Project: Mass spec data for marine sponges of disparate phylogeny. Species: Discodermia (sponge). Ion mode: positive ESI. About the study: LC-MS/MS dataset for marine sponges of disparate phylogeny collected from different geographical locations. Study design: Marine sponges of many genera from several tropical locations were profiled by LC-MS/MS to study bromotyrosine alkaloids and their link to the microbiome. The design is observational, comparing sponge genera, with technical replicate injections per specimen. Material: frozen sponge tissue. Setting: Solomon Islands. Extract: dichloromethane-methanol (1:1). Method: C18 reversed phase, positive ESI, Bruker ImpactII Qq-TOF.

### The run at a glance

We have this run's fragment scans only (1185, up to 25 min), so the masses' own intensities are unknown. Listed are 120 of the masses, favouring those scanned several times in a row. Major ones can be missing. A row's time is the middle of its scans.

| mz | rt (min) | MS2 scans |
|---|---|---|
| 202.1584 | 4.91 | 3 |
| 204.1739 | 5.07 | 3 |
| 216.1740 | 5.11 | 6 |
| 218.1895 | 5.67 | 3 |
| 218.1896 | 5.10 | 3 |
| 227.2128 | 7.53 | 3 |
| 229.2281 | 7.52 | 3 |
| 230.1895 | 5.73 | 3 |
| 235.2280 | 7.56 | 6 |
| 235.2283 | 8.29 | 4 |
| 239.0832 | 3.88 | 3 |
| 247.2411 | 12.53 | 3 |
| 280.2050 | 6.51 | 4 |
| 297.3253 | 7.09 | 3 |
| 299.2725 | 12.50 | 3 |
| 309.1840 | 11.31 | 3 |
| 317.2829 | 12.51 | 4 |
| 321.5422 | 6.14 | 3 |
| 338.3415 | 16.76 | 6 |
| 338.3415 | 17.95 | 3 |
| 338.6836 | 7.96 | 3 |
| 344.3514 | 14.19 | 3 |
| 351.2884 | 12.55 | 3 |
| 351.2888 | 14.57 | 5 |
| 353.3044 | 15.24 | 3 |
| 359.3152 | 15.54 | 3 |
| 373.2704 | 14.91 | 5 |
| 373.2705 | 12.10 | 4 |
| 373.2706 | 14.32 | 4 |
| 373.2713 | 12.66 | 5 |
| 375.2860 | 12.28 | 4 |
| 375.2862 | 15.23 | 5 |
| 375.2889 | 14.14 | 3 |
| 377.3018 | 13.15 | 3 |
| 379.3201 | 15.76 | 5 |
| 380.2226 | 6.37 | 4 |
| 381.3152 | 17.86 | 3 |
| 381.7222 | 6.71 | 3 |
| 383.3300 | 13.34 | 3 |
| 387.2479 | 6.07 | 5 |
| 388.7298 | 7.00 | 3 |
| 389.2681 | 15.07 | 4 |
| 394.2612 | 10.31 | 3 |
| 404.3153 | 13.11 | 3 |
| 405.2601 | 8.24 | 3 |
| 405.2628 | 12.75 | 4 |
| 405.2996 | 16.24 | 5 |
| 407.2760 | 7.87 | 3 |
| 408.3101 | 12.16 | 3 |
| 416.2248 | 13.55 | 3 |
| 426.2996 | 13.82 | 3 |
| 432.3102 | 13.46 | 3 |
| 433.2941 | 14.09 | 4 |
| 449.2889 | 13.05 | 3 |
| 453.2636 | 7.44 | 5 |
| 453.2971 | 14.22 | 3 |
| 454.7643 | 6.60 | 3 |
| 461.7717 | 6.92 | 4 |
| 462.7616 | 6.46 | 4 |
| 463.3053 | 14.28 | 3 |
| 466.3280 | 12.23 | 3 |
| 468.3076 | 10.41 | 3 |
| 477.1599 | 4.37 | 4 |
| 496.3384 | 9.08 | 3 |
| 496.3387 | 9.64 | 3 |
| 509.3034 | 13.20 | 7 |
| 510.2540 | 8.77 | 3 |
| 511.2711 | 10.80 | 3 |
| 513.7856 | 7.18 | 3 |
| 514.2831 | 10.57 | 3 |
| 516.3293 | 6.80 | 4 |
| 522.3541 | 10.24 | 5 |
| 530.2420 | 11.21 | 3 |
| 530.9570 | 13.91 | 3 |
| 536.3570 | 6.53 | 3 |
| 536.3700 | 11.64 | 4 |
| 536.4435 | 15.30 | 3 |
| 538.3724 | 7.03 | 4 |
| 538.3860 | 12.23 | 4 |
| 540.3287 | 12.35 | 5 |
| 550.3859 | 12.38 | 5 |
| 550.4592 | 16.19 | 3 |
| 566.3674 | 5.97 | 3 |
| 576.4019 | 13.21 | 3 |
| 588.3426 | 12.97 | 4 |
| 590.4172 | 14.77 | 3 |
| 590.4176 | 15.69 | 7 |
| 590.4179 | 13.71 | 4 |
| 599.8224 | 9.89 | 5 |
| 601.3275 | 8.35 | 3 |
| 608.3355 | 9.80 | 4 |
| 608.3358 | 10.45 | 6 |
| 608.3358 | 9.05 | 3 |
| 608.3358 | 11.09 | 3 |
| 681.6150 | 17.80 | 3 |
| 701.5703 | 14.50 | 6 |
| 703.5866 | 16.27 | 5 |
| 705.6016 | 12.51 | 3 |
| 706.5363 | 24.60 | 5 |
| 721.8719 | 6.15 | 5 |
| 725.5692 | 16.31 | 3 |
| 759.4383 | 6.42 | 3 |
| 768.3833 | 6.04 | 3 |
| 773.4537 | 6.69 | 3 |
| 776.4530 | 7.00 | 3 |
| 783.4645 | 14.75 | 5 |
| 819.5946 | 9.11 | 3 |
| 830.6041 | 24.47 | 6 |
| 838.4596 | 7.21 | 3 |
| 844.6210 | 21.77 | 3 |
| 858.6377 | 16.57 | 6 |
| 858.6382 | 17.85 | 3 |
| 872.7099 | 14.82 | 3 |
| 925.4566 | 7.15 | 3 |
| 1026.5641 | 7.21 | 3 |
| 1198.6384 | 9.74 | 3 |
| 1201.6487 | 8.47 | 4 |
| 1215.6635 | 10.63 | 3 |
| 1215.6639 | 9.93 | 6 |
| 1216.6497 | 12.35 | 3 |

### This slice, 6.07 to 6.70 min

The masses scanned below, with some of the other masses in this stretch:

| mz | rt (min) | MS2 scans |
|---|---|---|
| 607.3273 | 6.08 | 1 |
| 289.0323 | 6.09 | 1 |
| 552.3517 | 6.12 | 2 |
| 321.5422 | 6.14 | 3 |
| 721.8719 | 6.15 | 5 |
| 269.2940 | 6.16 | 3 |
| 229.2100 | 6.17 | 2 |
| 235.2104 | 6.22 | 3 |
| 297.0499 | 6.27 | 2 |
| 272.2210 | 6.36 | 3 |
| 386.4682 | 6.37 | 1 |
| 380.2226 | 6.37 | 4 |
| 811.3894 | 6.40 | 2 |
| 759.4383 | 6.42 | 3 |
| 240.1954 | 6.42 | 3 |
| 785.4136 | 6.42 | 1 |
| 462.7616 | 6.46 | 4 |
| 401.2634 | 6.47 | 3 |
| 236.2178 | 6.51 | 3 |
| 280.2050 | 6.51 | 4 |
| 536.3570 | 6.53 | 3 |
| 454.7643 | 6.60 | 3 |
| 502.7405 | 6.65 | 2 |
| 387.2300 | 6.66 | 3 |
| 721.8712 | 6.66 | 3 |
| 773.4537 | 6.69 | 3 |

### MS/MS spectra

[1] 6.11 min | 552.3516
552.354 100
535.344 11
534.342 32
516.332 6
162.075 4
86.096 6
Best ion formula, uncertain: C30H50NO8+.
Fragment ions: 552.354 precursor | 534.342 C30H48NO7+ (loss of H2O) | 162.075 C6H12NO4+ | 86.096 C5H12N+
Ranked candidates for C30H49NO8 [M+H]+: CC(CCC(=O)O)C1CCC2C3C(O)CC4CC(NC(CCCC(=O)O)C(=O)O)CCC4(C)C3CC(O)C12C 0.25 | other 0.75

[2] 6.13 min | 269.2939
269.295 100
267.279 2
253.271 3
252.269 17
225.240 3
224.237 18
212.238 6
C17H37N2+; most likely C17H36N2 as [M+H]+. No structure assigned.
Fragment ions: 269.295 precursor | 252.269 C17H34N+ (loss of NH3) | 224.237 C15H30N+ (loss of C2H7N)
Ranked candidates for C17H36N2 [M+H]+: 3-(azacyclopentadec-1-yl)propan-1-amine, NCCCN1CCCCCCCCCCCCCC1 0.37 | CCCCCCCCCC=CCCCNCCCN (in silico) 0.06 | other 0.57

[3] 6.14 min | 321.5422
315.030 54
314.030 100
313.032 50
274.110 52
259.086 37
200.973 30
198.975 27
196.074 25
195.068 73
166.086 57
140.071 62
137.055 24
Unassigned.

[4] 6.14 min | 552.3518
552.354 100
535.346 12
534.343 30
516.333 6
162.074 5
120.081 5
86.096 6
By mass alone: 120.081 C8H10N+, 86.096 C5H12N+. Commonly read as 120.081 (phenylalanine immonium), 86.096 (leucine or isoleucine immonium), though other structures fit.

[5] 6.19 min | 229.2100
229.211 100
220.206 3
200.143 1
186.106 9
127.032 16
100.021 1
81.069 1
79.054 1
Unknown.

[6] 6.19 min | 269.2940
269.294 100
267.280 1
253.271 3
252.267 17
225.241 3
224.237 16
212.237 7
C17H37N2+; most likely C17H36N2 as [M+H]+. No structure assigned.
Fragment ions: 269.294 precursor | 252.267 C17H34N+ (loss of NH3) | 224.237 C15H30N+ (loss of C2H7N) | 212.237 C14H30N+ (loss of C3H7N)
Ranked candidates for C17H36N2 [M+H]+: 3-(azacyclopentadec-1-yl)propan-1-amine, NCCCN1CCCCCCCCCCCCCC1 0.37 | CCCCCCCCCC=CCCCNCCCN (in silico) 0.06 | other 0.57

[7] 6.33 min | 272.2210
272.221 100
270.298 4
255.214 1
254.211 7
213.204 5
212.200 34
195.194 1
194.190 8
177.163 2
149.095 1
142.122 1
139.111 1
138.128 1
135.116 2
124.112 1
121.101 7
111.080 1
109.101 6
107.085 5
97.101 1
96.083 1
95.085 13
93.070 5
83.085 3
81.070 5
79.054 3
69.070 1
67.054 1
C15H30NO3+; most likely C15H29NO3 as [M+H]+. No structure assigned.
Fragment ions: 272.221 precursor | 254.211 C15H28NO2+ (loss of H2O) | 212.200 C13H26NO+ (loss of C2H4O2) | 194.190 C13H24N+ (loss of C2H6O3) | 177.163 C13H21+ | 138.128 C9H16N+ | 135.116 C10H15+ | 121.101 C9H13+ | 109.101 C8H13+ | 107.085 C8H11+ | 95.085 C7H11+ | 93.070 C7H9+ | 83.085 C6H11+ | 81.070 C6H9+ | 79.054 C6H7+

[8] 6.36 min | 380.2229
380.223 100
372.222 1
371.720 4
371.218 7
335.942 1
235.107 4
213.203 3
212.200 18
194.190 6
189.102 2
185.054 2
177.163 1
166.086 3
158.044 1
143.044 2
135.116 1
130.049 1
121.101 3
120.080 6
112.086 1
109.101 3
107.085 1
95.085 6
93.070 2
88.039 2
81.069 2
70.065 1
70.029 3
By mass alone: 158.044 C6H8NO4+, 143.044 C5H7N2O3+, 130.049 C5H8NO3+, 121.101 C9H13+, 120.080 C8H10N+, 112.086 C5H10N3+, 109.101 C8H13+, 107.085 C8H11+, 95.085 C7H11+, 93.070 C7H9+, 88.039 C3H6NO2+, 81.069 C6H9+, 70.065 C4H8N+, 70.029 C3H4NO+. Commonly read as 120.080 (phenylalanine immonium), though other structures fit.

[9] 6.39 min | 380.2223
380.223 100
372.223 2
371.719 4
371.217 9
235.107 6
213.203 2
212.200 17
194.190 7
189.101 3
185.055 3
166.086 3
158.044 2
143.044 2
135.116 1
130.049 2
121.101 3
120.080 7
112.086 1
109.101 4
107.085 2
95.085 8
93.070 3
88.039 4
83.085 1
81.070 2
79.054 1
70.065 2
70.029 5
By mass alone: 143.044 C5H7N2O3+, 135.116 C10H15+, 130.049 C5H8NO3+, 121.101 C9H13+, 120.080 C8H10N+, 112.086 C5H10N3+, 109.101 C8H13+, 107.085 C8H11+, 95.085 C7H11+, 93.070 C7H9+, 88.039 C3H6NO2+, 83.085 C6H11+, 81.070 C6H9+, 79.054 C6H7+, 70.065 C4H8N+, 70.029 C3H4NO+. Commonly read as 120.080 (phenylalanine immonium), though other structures fit.

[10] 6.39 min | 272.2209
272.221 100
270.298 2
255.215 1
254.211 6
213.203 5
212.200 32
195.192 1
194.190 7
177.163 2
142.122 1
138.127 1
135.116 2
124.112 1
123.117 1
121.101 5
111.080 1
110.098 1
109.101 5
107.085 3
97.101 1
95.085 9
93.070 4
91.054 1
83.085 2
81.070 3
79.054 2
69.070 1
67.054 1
C15H30NO3+; most likely C15H29NO3 as [M+H]+. No structure assigned.
Fragment ions: 272.221 precursor | 254.211 C15H28NO2+ (loss of H2O) | 212.200 C13H26NO+ (loss of C2H4O2) | 194.190 C13H24N+ (loss of C2H6O3) | 177.163 C13H21+ | 135.116 C10H15+ | 121.101 C9H13+ | 109.101 C8H13+ | 107.085 C8H11+ | 95.085 C7H11+ | 93.070 C7H9+ | 83.085 C6H11+ | 81.070 C6H9+ | 79.054 C6H7+

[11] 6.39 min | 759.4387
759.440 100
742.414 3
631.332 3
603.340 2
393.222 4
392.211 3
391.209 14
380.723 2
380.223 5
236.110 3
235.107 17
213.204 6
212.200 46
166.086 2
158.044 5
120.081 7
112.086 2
By mass alone: 158.044 C6H8NO4+, 120.081 C8H10N+. Candidate ion formulas, none certain: C36H63N4O13+ 0.10.

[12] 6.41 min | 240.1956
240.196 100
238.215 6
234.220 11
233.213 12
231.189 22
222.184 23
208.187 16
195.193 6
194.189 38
Best ion formula, uncertain: C14H26NO2+.

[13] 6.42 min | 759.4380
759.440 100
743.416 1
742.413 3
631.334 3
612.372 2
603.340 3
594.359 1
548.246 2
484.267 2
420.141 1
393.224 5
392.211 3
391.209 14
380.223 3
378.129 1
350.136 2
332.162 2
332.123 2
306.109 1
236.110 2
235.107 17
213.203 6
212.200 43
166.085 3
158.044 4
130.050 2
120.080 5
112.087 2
By mass alone: 120.080 C8H10N+, 112.087 C5H10N3+.

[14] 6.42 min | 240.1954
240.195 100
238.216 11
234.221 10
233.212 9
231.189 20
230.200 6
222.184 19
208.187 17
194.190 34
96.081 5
Best ion formula, uncertain: C14H26NO2+.

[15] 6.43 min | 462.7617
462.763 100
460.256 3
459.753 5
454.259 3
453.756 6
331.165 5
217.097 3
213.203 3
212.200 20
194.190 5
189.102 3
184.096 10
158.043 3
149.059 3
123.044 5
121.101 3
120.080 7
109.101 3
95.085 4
By mass alone: 123.044 C7H7O2+, 121.101 C9H13+, 120.080 C8H10N+, 109.101 C8H13+, 95.085 C7H11+. Commonly read as 120.080 (phenylalanine immonium), though other structures fit.

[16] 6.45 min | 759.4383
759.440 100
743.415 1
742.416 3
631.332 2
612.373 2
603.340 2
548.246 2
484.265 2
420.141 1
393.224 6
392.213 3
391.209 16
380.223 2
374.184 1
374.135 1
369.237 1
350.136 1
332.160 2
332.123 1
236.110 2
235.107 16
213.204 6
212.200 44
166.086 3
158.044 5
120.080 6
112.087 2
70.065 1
By mass alone: 166.086 C9H12NO2+, 158.044 C6H8NO4+, 120.080 C8H10N+.

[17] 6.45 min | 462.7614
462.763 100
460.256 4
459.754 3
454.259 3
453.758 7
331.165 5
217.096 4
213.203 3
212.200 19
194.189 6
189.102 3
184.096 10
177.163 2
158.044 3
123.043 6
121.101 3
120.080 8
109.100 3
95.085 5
By mass alone: 123.043 C7H7O2+, 121.101 C9H13+, 120.080 C8H10N+, 109.100 C8H13+, 95.085 C7H11+. Commonly read as 120.080 (phenylalanine immonium), though other structures fit.

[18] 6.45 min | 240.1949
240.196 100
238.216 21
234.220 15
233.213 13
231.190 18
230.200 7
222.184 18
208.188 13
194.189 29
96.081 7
Best ion formula, uncertain: C14H26NO2+.

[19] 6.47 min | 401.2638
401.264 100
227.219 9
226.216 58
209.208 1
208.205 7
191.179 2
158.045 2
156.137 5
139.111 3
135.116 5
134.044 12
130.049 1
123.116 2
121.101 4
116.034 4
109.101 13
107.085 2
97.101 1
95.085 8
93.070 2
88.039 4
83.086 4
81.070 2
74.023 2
Candidate ion formulas, none certain: C20H37N2O6+ 0.66. Top candidate: [M+H]+ of C20H36N2O6. Assuming C20H37N2O6+: fragments: 226.216 C14H28NO+, 208.205 C14H26N+, 191.179 C14H23+, 156.137 C9H18NO+, 139.111 C9H15O+, 135.116 C10H15+, 134.044 C4H8NO4+, 123.116 C9H15+, 121.101 C9H13+, 116.034 C4H6NO3+, 109.101 C8H13+, 95.085 C7H11+, 88.039 C3H6NO2+, 83.086 C6H11+.

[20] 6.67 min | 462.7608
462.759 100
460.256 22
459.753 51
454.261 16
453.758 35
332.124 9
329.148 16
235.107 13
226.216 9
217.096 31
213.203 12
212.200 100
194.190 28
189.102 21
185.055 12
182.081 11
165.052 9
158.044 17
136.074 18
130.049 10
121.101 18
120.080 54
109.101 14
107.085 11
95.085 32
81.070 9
By mass alone: 158.044 C6H8NO4+, 121.101 C9H13+, 120.080 C8H10N+, 109.101 C8H13+, 107.085 C8H11+, 95.085 C7H11+, 81.070 C6H9+. Commonly read as 120.080 (phenylalanine immonium), though other structures fit.

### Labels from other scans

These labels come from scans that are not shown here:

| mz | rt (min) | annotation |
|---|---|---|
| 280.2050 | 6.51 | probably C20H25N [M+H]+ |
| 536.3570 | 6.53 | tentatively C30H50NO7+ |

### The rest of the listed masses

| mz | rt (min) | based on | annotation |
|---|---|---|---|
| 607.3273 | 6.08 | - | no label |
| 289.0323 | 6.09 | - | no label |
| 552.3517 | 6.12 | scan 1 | tentatively C30H50NO8+ |
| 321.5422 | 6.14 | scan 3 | no label |
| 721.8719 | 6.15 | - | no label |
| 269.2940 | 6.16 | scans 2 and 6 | probably C17H36N2 [M+H]+ |
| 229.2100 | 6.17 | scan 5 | no label |
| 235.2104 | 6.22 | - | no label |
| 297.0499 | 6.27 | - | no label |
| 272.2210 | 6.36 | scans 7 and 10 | probably C15H29NO3 [M+H]+ |
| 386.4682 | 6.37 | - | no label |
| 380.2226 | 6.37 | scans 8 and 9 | no label |
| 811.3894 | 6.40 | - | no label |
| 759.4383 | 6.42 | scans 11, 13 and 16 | no label |
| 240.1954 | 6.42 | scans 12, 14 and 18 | tentatively C14H26NO2+ |
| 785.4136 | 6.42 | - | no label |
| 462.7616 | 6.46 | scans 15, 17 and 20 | no label |
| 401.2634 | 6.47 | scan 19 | no label |
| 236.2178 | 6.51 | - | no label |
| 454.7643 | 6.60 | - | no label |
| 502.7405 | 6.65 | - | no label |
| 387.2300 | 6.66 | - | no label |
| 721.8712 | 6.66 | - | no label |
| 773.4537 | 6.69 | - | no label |